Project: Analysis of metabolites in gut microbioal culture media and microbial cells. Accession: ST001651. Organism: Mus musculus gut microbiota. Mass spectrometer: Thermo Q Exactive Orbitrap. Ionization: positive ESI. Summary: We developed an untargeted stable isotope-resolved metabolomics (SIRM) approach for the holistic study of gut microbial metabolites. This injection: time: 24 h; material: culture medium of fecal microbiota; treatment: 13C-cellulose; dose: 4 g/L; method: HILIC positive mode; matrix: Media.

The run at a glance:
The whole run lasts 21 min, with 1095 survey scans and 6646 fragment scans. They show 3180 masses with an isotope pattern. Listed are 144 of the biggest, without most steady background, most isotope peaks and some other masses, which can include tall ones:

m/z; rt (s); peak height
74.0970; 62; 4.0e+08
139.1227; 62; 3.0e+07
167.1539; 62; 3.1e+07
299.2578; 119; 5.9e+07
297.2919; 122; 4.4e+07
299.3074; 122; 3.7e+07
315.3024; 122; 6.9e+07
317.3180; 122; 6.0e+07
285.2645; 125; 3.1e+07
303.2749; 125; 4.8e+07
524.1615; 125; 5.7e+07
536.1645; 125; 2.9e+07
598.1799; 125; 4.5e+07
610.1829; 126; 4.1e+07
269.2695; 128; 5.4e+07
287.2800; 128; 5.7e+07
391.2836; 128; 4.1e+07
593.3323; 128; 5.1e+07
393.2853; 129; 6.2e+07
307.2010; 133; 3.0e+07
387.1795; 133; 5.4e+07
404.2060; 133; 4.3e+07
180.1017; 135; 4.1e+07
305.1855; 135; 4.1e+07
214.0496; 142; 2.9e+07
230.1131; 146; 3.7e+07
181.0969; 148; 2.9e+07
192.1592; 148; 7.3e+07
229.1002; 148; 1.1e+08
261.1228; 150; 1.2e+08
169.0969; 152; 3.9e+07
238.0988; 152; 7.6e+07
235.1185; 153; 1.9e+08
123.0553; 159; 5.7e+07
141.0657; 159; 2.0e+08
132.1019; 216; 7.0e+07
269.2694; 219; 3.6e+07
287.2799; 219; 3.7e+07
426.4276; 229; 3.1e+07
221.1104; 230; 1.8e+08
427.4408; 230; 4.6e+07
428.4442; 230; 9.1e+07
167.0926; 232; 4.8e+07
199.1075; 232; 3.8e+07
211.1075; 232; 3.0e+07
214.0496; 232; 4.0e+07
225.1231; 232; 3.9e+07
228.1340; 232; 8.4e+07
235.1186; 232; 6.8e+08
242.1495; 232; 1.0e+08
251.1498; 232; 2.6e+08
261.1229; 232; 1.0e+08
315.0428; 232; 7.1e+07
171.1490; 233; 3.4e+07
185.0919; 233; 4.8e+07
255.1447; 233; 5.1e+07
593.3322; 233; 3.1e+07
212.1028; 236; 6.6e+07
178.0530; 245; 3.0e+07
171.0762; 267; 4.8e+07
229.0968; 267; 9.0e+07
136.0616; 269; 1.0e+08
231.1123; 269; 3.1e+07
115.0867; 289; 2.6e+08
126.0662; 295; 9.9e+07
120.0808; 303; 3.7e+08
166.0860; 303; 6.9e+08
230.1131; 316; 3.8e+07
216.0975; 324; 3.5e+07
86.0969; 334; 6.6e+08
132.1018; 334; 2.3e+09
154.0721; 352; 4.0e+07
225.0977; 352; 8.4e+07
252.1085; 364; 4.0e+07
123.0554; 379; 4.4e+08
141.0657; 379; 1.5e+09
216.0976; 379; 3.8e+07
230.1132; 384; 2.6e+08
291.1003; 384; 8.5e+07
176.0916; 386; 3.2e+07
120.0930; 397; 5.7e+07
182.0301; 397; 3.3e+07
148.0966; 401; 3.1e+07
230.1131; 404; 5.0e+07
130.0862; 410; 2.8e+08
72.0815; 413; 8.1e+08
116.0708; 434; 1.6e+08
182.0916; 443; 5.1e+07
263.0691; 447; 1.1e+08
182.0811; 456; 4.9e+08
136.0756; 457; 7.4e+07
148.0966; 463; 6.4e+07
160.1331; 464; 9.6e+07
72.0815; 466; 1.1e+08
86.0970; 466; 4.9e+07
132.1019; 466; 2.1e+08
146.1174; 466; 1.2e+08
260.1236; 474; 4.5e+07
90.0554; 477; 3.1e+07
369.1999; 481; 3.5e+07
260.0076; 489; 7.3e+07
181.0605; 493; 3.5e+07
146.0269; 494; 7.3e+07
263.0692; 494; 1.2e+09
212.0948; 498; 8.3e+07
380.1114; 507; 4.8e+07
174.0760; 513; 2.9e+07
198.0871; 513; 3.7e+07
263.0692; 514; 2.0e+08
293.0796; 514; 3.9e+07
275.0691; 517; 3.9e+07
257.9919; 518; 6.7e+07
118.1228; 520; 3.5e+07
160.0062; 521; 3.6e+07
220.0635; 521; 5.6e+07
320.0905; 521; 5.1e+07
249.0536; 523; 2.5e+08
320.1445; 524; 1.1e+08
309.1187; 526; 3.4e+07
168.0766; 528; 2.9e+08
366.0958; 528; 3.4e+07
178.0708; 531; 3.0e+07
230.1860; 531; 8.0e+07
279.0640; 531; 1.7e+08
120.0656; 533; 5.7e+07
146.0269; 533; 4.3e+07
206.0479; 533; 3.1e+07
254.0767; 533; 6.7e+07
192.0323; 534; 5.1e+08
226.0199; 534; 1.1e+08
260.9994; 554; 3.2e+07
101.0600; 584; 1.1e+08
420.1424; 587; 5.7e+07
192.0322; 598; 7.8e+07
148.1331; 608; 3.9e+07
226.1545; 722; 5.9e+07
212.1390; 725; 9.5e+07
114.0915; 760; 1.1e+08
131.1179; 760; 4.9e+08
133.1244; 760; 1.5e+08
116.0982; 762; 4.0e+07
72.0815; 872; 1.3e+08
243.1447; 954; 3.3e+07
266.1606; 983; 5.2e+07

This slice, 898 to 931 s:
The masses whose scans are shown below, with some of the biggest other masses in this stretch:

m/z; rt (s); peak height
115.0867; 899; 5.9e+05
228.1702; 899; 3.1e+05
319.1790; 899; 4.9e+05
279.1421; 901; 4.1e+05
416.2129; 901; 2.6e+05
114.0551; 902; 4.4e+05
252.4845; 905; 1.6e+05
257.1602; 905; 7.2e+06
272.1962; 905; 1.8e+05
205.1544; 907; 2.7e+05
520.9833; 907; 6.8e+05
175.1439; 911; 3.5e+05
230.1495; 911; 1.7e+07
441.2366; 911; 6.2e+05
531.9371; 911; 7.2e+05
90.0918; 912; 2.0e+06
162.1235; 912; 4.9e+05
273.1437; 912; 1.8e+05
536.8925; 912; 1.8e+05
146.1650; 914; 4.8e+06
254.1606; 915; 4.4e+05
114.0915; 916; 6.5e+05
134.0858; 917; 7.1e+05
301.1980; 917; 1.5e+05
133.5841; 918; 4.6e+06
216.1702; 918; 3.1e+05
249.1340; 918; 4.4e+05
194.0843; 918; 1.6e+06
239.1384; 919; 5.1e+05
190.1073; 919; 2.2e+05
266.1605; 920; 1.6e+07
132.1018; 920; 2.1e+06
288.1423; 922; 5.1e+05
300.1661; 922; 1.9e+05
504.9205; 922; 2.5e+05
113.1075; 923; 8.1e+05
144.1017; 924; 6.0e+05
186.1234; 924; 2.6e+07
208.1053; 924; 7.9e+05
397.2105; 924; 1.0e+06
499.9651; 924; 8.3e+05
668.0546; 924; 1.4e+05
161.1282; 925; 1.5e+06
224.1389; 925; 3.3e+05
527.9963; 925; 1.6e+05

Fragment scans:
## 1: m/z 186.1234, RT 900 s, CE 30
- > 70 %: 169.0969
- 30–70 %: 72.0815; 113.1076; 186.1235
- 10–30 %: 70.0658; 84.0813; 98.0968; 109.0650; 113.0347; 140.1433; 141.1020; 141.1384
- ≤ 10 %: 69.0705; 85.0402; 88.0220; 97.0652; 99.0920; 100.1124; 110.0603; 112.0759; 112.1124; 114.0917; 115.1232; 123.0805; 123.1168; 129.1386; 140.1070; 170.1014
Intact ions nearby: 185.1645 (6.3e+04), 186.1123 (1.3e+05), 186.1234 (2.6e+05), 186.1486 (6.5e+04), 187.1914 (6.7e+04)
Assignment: Ion formula C8H16N3O2+; adduct and structure open. Estimated probability 0.99.
Fragment ions:
- m/z 69.0705 C5H9+
- m/z 70.0658 C4H8N+
- m/z 72.0815 C4H10N+
- m/z 84.0813 C5H10N+
- m/z 85.0402 C3H5N2O+
- m/z 97.0652 C6H9O+
- m/z 98.0968 C6H12N+
- m/z 99.0920 C5H11N2+
- m/z 100.1124 C6H14N+
- m/z 109.0650 C7H9O+
- m/z 110.0603 C6H8NO+
- m/z 112.0759 C6H10NO+
- m/z 112.1124 C7H14N+
- m/z 113.0347 C4H5N2O2+
- m/z 113.1076 C6H13N2+
- m/z 114.0917 C6H12NO+
- m/z 115.1232 C6H15N2+
- m/z 141.1020 C7H13N2O+
- m/z 169.0969 C8H13N2O2+
- m/z 186.1235 precursor

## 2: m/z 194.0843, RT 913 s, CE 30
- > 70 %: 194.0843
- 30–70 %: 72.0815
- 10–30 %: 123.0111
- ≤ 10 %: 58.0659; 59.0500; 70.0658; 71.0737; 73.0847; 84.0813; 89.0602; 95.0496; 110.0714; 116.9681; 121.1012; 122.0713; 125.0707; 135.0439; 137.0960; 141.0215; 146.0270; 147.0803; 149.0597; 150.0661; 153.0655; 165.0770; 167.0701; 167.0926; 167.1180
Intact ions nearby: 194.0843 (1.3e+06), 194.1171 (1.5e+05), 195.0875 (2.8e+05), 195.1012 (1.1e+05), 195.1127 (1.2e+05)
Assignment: Ion formula C7H16NO3S+; adduct and structure open. Estimated probability 0.95. Class: Organic sulfonic acids and derivatives.
Fragment ions:
- m/z 72.0815 C4H10N+
- m/z 123.0111 C3H7O3S+
- m/z 194.0843 precursor
Chance of each structure:
- C=C[N+](C)(C)CCCS(=O)(=O)O as [M]+ (in silico) (15%)
- 3-[2-hydroxypropyl(methyl)amino]propane-1-sulfonic acid, CC(O)CN(C)CCCS(=O)(=O)O as [M+H-H2O]+ (8%)
- C[N+](C)(CCO)CCCS(=O)(=O)[O-] as [M+H-H2O]+ (6%)
- none of these (71%)

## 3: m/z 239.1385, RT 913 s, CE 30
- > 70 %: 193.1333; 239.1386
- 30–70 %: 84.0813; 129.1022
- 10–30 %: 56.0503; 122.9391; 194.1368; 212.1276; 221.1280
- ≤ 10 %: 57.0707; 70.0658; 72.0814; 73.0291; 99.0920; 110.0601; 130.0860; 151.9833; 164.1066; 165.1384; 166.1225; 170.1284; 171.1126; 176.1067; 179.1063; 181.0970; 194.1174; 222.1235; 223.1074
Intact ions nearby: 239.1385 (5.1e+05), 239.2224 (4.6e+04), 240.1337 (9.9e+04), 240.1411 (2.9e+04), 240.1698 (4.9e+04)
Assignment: Ion formula C12H19N2O3+; adduct and structure open. Estimated probability 0.99. Class: Carboxylic acids and derivatives.
Fragment ions:
- m/z 56.0503 C3H6N+
- m/z 57.0707 C4H9+
- m/z 70.0658 C4H8N+
- m/z 72.0814 C4H10N+
- m/z 73.0291 C3H5O2+
- m/z 84.0813 C5H10N+
- m/z 99.0920 C5H11N2+
- m/z 110.0601 C6H8NO+
- m/z 129.1022 C6H13N2O+
- m/z 130.0860 C6H12NO2+
- m/z 165.1384 C10H17N2+
- m/z 166.1225 C10H16NO+
- m/z 171.1126 C8H15N2O2+
- m/z 176.1067 C11H14NO+
- m/z 181.0970 C9H13N2O2+
- m/z 193.1333 C11H17N2O+
- m/z 194.1174 C11H16NO2+
- m/z 212.1276 C11H18NO3+
- m/z 221.1280 C12H17N2O2+
- m/z 223.1074 C11H15N2O3+
- m/z 239.1386 precursor

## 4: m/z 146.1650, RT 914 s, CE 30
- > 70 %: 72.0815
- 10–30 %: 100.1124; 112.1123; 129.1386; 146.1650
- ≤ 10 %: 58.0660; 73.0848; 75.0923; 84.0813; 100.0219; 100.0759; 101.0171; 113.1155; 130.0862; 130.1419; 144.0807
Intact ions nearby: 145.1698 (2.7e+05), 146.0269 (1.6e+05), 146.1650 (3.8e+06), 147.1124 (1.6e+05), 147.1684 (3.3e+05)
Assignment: C7H19N3, seen as [M+H]+. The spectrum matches spermidine, C(CCN)CNCCCN (MSI level 2). No standard was run, so an isomer is possible. (Organic nitrogen compounds / Organonitrogen compounds).
Fragment ions:
- m/z 58.0660 C3H8N+
- m/z 72.0815 C4H10N+ from *CCCCN
- m/z 75.0923 C3H11N2+
- m/z 129.1386 C7H17N2+
- m/z 146.1650 precursor

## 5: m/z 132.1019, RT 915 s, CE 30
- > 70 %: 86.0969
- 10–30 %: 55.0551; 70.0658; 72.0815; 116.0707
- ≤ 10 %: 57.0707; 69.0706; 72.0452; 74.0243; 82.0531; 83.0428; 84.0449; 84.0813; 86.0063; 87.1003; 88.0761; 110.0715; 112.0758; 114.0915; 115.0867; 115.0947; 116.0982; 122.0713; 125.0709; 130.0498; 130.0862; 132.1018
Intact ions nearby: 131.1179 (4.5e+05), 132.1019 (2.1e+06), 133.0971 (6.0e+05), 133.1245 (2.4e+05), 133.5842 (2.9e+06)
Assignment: Likely formula C6H13NO2 ([M+H]+, ion C6H14NO2+). Estimated probability 0.97. Class: Carboxylic acids and derivatives.
Fragment ions:
- m/z 55.0551 C4H7+
- m/z 70.0658 C4H8N+
- m/z 72.0815 C4H10N+
- m/z 84.0449 C4H6NO+
- m/z 86.0969 C5H12N+
- m/z 114.0915 C6H12NO+
- m/z 116.0707 C5H10NO2+
- m/z 132.1018 precursor
Chance of each structure for C6H13NO2 [M+H]+:
- Leucine, CC(C)CC(N)C(=O)O (29%)
- Isoleucine, CCC(C)C(N)C(=O)O (10%)
- none of these (61%)

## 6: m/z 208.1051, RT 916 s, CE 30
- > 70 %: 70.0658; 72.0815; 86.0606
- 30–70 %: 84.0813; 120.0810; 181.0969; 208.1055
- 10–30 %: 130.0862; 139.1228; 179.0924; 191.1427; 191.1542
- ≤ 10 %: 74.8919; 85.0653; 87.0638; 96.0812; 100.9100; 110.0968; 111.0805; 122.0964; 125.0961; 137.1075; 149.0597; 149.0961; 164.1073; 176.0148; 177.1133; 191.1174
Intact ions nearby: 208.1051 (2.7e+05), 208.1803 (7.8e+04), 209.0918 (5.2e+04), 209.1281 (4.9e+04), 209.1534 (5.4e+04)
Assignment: Ion formula C8H15N3NaO2+; adduct and structure open. Another ion of the same compound would help confirm this. Estimated probability 0.97.
Fragment ions:
- m/z 70.0658 C4H8N+
- m/z 72.0815 C4H10N+
- m/z 84.0813 C5H10N+
- m/z 85.0653 C5H9O+
- m/z 86.0606 C4H8NO+
- m/z 96.0812 C6H10N+
- m/z 110.0968 C7H12N+
- m/z 120.0810 C8H10N+
- m/z 130.0862 C6H12NO2+
- m/z 137.1075 C8H13N2+
- m/z 139.1228 C8H15N2+
- m/z 208.1055 precursor

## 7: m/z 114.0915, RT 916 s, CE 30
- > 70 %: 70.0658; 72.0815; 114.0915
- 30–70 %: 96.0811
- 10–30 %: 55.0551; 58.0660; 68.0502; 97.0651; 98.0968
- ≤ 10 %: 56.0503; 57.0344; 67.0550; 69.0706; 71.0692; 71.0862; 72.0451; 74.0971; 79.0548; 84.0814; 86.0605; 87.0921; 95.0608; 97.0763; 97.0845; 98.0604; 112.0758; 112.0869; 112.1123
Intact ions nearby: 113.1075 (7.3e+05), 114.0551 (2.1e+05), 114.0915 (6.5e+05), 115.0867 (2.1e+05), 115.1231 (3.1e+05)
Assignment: Ion formula C6H12NO+; adduct and structure open. Estimated probability 1.00.
Fragment ions:
- m/z 55.0551 C4H7+
- m/z 58.0660 C3H8N+
- m/z 68.0502 C4H6N+
- m/z 69.0706 C5H9+
- m/z 70.0658 C4H8N+
- m/z 72.0815 C4H10N+
- m/z 79.0548 C6H7+
- m/z 86.0605 C4H8NO+
- m/z 96.0811 C6H10N+
- m/z 97.0651 C6H9O+
- m/z 114.0915 precursor

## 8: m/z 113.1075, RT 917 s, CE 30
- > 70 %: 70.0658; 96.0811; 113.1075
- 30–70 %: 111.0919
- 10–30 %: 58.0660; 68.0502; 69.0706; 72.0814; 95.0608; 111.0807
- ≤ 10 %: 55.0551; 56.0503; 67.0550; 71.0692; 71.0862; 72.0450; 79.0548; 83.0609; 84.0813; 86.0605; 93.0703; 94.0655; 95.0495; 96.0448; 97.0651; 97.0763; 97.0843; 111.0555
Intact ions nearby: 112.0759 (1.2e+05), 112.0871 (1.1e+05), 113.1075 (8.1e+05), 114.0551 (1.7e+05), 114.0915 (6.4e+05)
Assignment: Ion formula C6H13N2+; adduct and structure open. Estimated probability 0.98.
Fragment ions:
- m/z 55.0551 C4H7+
- m/z 56.0503 C3H6N+
- m/z 58.0660 C3H8N+
- m/z 67.0550 C5H7+
- m/z 68.0502 C4H6N+
- m/z 69.0706 C5H9+
- m/z 70.0658 C4H8N+
- m/z 72.0814 C4H10N+
- m/z 84.0813 C5H10N+
- m/z 96.0811 C6H10N+
- m/z 97.0763 C5H9N2+
- m/z 113.1075 precursor

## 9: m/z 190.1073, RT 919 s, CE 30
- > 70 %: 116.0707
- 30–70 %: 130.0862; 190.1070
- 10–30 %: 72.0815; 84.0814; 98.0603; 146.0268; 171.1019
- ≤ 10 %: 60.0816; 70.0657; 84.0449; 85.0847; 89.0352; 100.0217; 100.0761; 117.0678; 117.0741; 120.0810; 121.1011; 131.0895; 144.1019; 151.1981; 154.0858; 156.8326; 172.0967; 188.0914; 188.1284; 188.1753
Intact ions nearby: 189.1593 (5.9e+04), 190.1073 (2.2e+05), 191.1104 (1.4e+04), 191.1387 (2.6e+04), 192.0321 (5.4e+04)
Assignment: Ion formula C8H16NO4+; adduct and structure open. Estimated probability 0.98. Class: Carboxylic acids and derivatives. A better scan would help confirm this.
Fragment ions:
- m/z 60.0816 C3H10N+
- m/z 72.0815 C4H10N+
- m/z 84.0814 C5H10N+
- m/z 98.0603 C5H8NO+
- m/z 116.0707 C5H10NO2+
- m/z 130.0862 C6H12NO2+
- m/z 190.1070 precursor

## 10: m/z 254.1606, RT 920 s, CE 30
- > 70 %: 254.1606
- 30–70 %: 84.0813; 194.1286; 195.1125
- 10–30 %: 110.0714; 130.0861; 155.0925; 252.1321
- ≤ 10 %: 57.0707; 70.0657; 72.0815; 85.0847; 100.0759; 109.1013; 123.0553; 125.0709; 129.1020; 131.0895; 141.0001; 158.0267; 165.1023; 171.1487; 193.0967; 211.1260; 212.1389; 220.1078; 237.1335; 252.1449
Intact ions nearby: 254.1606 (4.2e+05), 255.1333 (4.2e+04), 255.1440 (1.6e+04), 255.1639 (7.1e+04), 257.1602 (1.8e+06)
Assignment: Likely formula C11H19N5O2 ([M+H]+, ion C11H20N5O2+). Estimated probability 0.91. Class: Carboxylic acids and derivatives.
Fragment ions:
- m/z 57.0707 C4H9+
- m/z 70.0657 C4H8N+
- m/z 72.0815 C4H10N+
- m/z 84.0813 C5H10N+
- m/z 100.0759 C5H10NO+
- m/z 109.1013 C8H13+
- m/z 110.0714 C5H8N3+
- m/z 125.0709 C6H9N2O+
- m/z 129.1020 C6H13N2O+
- m/z 130.0861 C6H12NO2+
- m/z 155.0925 C6H11N4O+
- m/z 193.0967 C10H13N2O2+
- m/z 194.1286 C10H16N3O+
- m/z 195.1125 C10H15N2O2+
- m/z 254.1606 precursor
Chance of each structure for C11H19N5O2 [M+H]+:
- Verpacamide A, NC(N)=NCCCC1NC(=O)C2CCCN2C1=O (13%)
- none of these (87%)

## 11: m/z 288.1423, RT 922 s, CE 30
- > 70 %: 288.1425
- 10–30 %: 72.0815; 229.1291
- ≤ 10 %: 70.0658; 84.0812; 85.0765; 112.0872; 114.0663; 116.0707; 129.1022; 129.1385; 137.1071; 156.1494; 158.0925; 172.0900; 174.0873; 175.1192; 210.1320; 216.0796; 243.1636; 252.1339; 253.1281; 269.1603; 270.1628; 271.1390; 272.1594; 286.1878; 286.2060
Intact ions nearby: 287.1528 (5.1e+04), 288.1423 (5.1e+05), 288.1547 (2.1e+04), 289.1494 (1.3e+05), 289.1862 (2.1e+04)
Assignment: Ion formula C12H19N5NaO2+; adduct and structure open. Estimated probability 0.95. Class: Carboxylic acids and derivatives. Another ion of the same compound would help confirm this.
Fragment ions:
- m/z 70.0658 C4H8N+
- m/z 72.0815 C4H10N+
- m/z 84.0812 C5H10N+
- m/z 85.0765 C4H9N2+
- m/z 112.0872 C5H10N3+
- m/z 114.0663 C4H8N3O+
- m/z 116.0707 C5H10NO2+
- m/z 129.1022 C6H13N2O+
- m/z 129.1385 C7H17N2+
- m/z 137.1071 C8H13N2+
- m/z 156.1494 C8H18N3+
- m/z 158.0925 C6H12N3O2+
- m/z 174.0873 C7H11N4Na+•
- m/z 175.1192 C6H15N4O2+
- m/z 229.1291 C10H16N5Na+•
- m/z 288.1425 precursor

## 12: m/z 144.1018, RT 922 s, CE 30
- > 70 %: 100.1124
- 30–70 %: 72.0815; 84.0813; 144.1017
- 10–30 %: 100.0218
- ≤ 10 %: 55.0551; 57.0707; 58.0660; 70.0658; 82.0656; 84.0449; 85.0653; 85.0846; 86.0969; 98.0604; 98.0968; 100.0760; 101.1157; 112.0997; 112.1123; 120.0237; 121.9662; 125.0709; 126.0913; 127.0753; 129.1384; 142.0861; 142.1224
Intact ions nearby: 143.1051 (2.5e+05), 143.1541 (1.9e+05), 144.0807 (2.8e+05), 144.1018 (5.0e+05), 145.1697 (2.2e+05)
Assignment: Ion formula C7H14NO2+; adduct and structure open. Estimated probability 0.99.
Fragment ions:
- m/z 55.0551 C4H7+
- m/z 58.0660 C3H8N+
- m/z 72.0815 C4H10N+
- m/z 84.0813 C5H10N+
- m/z 85.0653 C5H9O+
- m/z 98.0604 C5H8NO+
- m/z 98.0968 C6H12N+
- m/z 100.1124 C6H14N+
- m/z 126.0913 C7H12NO+
- m/z 144.1017 precursor

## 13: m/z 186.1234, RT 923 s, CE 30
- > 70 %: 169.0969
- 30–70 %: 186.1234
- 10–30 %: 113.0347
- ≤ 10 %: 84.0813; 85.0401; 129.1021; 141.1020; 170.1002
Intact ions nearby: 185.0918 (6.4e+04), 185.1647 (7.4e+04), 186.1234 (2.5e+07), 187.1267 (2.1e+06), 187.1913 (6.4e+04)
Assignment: Ion formula C8H16N3O2+; adduct and structure open. Estimated probability 1.00.
Fragment ions:
- m/z 85.0401 C3H5N2O+
- m/z 113.0347 C4H5N2O2+
- m/z 141.1020 C7H13N2O+
- m/z 169.0969 C8H13N2O2+
- m/z 186.1234 precursor
Chance of each structure for C8H15N3O2 [M+H]+:
- NCCCCC1NC(=O)CNC1=O (43%)
- none of these (57%)

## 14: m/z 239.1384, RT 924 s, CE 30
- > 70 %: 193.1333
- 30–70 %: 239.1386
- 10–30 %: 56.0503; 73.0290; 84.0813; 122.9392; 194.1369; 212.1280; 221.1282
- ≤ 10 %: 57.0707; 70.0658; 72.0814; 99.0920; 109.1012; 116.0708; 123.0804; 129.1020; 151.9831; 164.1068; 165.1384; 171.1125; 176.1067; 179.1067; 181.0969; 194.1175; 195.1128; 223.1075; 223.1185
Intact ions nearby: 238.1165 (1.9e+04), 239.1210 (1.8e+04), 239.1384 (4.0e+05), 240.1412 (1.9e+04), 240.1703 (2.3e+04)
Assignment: Ion formula C12H19N2O3+; adduct and structure open. Estimated probability 0.98.
Fragment ions:
- m/z 56.0503 C3H6N+
- m/z 70.0658 C4H8N+
- m/z 72.0814 C4H10N+
- m/z 73.0290 C3H5O2+
- m/z 84.0813 C5H10N+
- m/z 129.1020 C6H13N2O+
- m/z 165.1384 C10H17N2+
- m/z 176.1067 C11H14NO+
- m/z 181.0969 C9H13N2O2+
- m/z 193.1333 C11H17N2O+
- m/z 194.1175 C11H16NO2+
- m/z 212.1280 C11H18NO3+
- m/z 221.1282 C12H17N2O2+
- m/z 239.1386 precursor

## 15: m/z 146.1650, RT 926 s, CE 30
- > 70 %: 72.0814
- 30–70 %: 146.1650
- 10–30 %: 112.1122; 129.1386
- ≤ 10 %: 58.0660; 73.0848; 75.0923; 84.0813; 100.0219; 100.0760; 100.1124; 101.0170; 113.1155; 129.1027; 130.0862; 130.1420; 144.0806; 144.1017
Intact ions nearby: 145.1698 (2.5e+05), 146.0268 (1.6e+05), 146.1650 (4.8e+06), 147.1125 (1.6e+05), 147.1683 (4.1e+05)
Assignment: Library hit: spermidine; C7H19N3; [M+H]+; NCCCCNCCCN.
Fragment ions:
- m/z 58.0660 C3H8N+
- m/z 72.0814 C4H10N+ from *CCCCN
- m/z 75.0923 C3H11N2+
- m/z 129.1386 C7H17N2+
- m/z 146.1650 precursor

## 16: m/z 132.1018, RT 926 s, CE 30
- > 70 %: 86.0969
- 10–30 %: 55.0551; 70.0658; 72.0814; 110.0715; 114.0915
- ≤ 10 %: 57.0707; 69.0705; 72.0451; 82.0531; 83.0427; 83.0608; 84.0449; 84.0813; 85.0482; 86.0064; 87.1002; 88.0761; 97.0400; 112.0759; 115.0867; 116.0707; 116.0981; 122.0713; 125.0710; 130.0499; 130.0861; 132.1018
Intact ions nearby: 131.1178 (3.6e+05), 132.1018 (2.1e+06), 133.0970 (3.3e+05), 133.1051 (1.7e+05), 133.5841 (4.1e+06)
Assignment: Likely formula C6H13NO2 ([M+H]+, ion C6H14NO2+). Estimated probability 0.95. Class: Carboxylic acids and derivatives.
Fragment ions:
- m/z 55.0551 C4H7+
- m/z 70.0658 C4H8N+
- m/z 72.0814 C4H10N+
- m/z 84.0449 C4H6NO+
- m/z 86.0969 C5H12N+
- m/z 88.0761 C4H10NO+
- m/z 114.0915 C6H12NO+
- m/z 116.0707 C5H10NO2+
- m/z 132.1018 precursor
Chance of each structure for C6H13NO2 [M+H]+:
- Leucine, CC(C)CC(N)C(=O)O (28%)
- Isoleucine, CCC(C)C(N)C(=O)O (10%)
- none of these (62%)

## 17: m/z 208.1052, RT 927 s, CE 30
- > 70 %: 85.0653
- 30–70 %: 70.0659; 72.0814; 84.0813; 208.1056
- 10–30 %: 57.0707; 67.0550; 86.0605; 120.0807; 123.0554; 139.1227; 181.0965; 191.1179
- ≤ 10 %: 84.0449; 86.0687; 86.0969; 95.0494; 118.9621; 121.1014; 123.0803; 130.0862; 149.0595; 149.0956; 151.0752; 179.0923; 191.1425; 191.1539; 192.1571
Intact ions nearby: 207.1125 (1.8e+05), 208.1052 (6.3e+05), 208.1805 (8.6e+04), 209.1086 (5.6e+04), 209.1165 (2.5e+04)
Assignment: Ion formula C8H15N3NaO2+; adduct and structure open. Another ion of the same compound would help confirm this. Estimated probability 0.95.
Fragment ions:
- m/z 57.0707 C4H9+
- m/z 67.0550 C5H7+
- m/z 70.0659 C4H8N+
- m/z 72.0814 C4H10N+
- m/z 84.0813 C5H10N+
- m/z 85.0653 C5H9O+
- m/z 86.0605 C4H8NO+
- m/z 86.0969 C5H12N+
- m/z 120.0807 C8H10N+
- m/z 123.0554 C6H7N2O+
- m/z 130.0862 C6H12NO2+
- m/z 139.1227 C8H15N2+
- m/z 208.1056 precursor

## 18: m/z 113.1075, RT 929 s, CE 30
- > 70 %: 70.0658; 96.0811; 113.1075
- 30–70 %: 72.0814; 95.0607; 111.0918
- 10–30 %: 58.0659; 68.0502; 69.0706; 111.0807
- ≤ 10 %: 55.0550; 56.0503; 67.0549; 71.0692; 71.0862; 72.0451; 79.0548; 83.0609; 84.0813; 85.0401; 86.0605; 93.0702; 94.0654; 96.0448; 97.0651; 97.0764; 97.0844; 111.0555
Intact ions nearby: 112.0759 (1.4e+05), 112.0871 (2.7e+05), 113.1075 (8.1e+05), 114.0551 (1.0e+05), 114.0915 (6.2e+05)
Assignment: Ion formula C6H13N2+; adduct and structure open. Estimated probability 0.98.
Fragment ions:
- m/z 55.0550 C4H7+
- m/z 56.0503 C3H6N+
- m/z 58.0659 C3H8N+
- m/z 68.0502 C4H6N+
- m/z 69.0706 C5H9+
- m/z 70.0658 C4H8N+
- m/z 72.0814 C4H10N+
- m/z 83.0609 C4H7N2+
- m/z 84.0813 C5H10N+
- m/z 96.0811 C6H10N+
- m/z 97.0764 C5H9N2+
- m/z 113.1075 precursor

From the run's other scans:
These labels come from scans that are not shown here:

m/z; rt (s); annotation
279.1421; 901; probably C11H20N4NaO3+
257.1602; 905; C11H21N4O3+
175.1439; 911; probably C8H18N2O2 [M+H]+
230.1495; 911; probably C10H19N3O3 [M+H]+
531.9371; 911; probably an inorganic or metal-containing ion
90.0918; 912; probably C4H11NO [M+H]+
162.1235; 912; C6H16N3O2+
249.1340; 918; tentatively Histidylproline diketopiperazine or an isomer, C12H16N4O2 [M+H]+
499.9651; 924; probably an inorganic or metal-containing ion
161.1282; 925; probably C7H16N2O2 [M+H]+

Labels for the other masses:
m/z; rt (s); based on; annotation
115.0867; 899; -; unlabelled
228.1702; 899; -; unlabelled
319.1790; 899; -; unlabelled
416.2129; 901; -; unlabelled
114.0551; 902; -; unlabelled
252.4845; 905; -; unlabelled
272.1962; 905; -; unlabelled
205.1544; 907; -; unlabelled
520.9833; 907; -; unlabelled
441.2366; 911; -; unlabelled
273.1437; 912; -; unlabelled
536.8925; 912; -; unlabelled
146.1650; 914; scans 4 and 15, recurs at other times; putatively spermidine, C7H19N3 [M+H]+ (perhaps background, or a peak's tail)
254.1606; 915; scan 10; probably C11H19N5O2 [M+H]+
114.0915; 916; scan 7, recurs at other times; C6H12NO+ (perhaps background, or a peak's tail)
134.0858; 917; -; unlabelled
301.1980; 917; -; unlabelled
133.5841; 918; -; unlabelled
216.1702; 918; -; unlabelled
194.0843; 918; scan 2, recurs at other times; C7H16NO3S+ (perhaps background, or a peak's tail)
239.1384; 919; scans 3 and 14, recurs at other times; C12H19N2O3+ (perhaps background, or a peak's tail)
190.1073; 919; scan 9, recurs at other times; probably C8H16NO4+ (perhaps background, or a peak's tail)
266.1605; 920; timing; probably [M+NH4]+ of the molecule that gives 249.1340 (tentatively Histidylproline diketopiperazine or an isomer)
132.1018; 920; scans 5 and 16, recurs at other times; probably C6H13NO2 [M+H]+ (perhaps background, or a peak's tail)
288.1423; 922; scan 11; probably C12H19N5NaO2+
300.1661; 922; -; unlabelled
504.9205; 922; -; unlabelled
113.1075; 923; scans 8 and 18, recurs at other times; C6H13N2+ (perhaps background, or a peak's tail)
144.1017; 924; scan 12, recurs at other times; C7H14NO2+ (perhaps background, or a peak's tail)
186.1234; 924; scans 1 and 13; C8H16N3O2+
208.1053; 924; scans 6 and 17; probably C8H15N3NaO2+
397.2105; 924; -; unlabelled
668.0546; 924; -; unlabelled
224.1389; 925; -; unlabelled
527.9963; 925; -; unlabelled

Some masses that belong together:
- At 918 s, 2 masses probably come from one molecule, tentatively Histidylproline diketopiperazine or an isomer (C12H16N4O2): 249.1340 [M+H]+ and 266.1605 [M+NH4]+.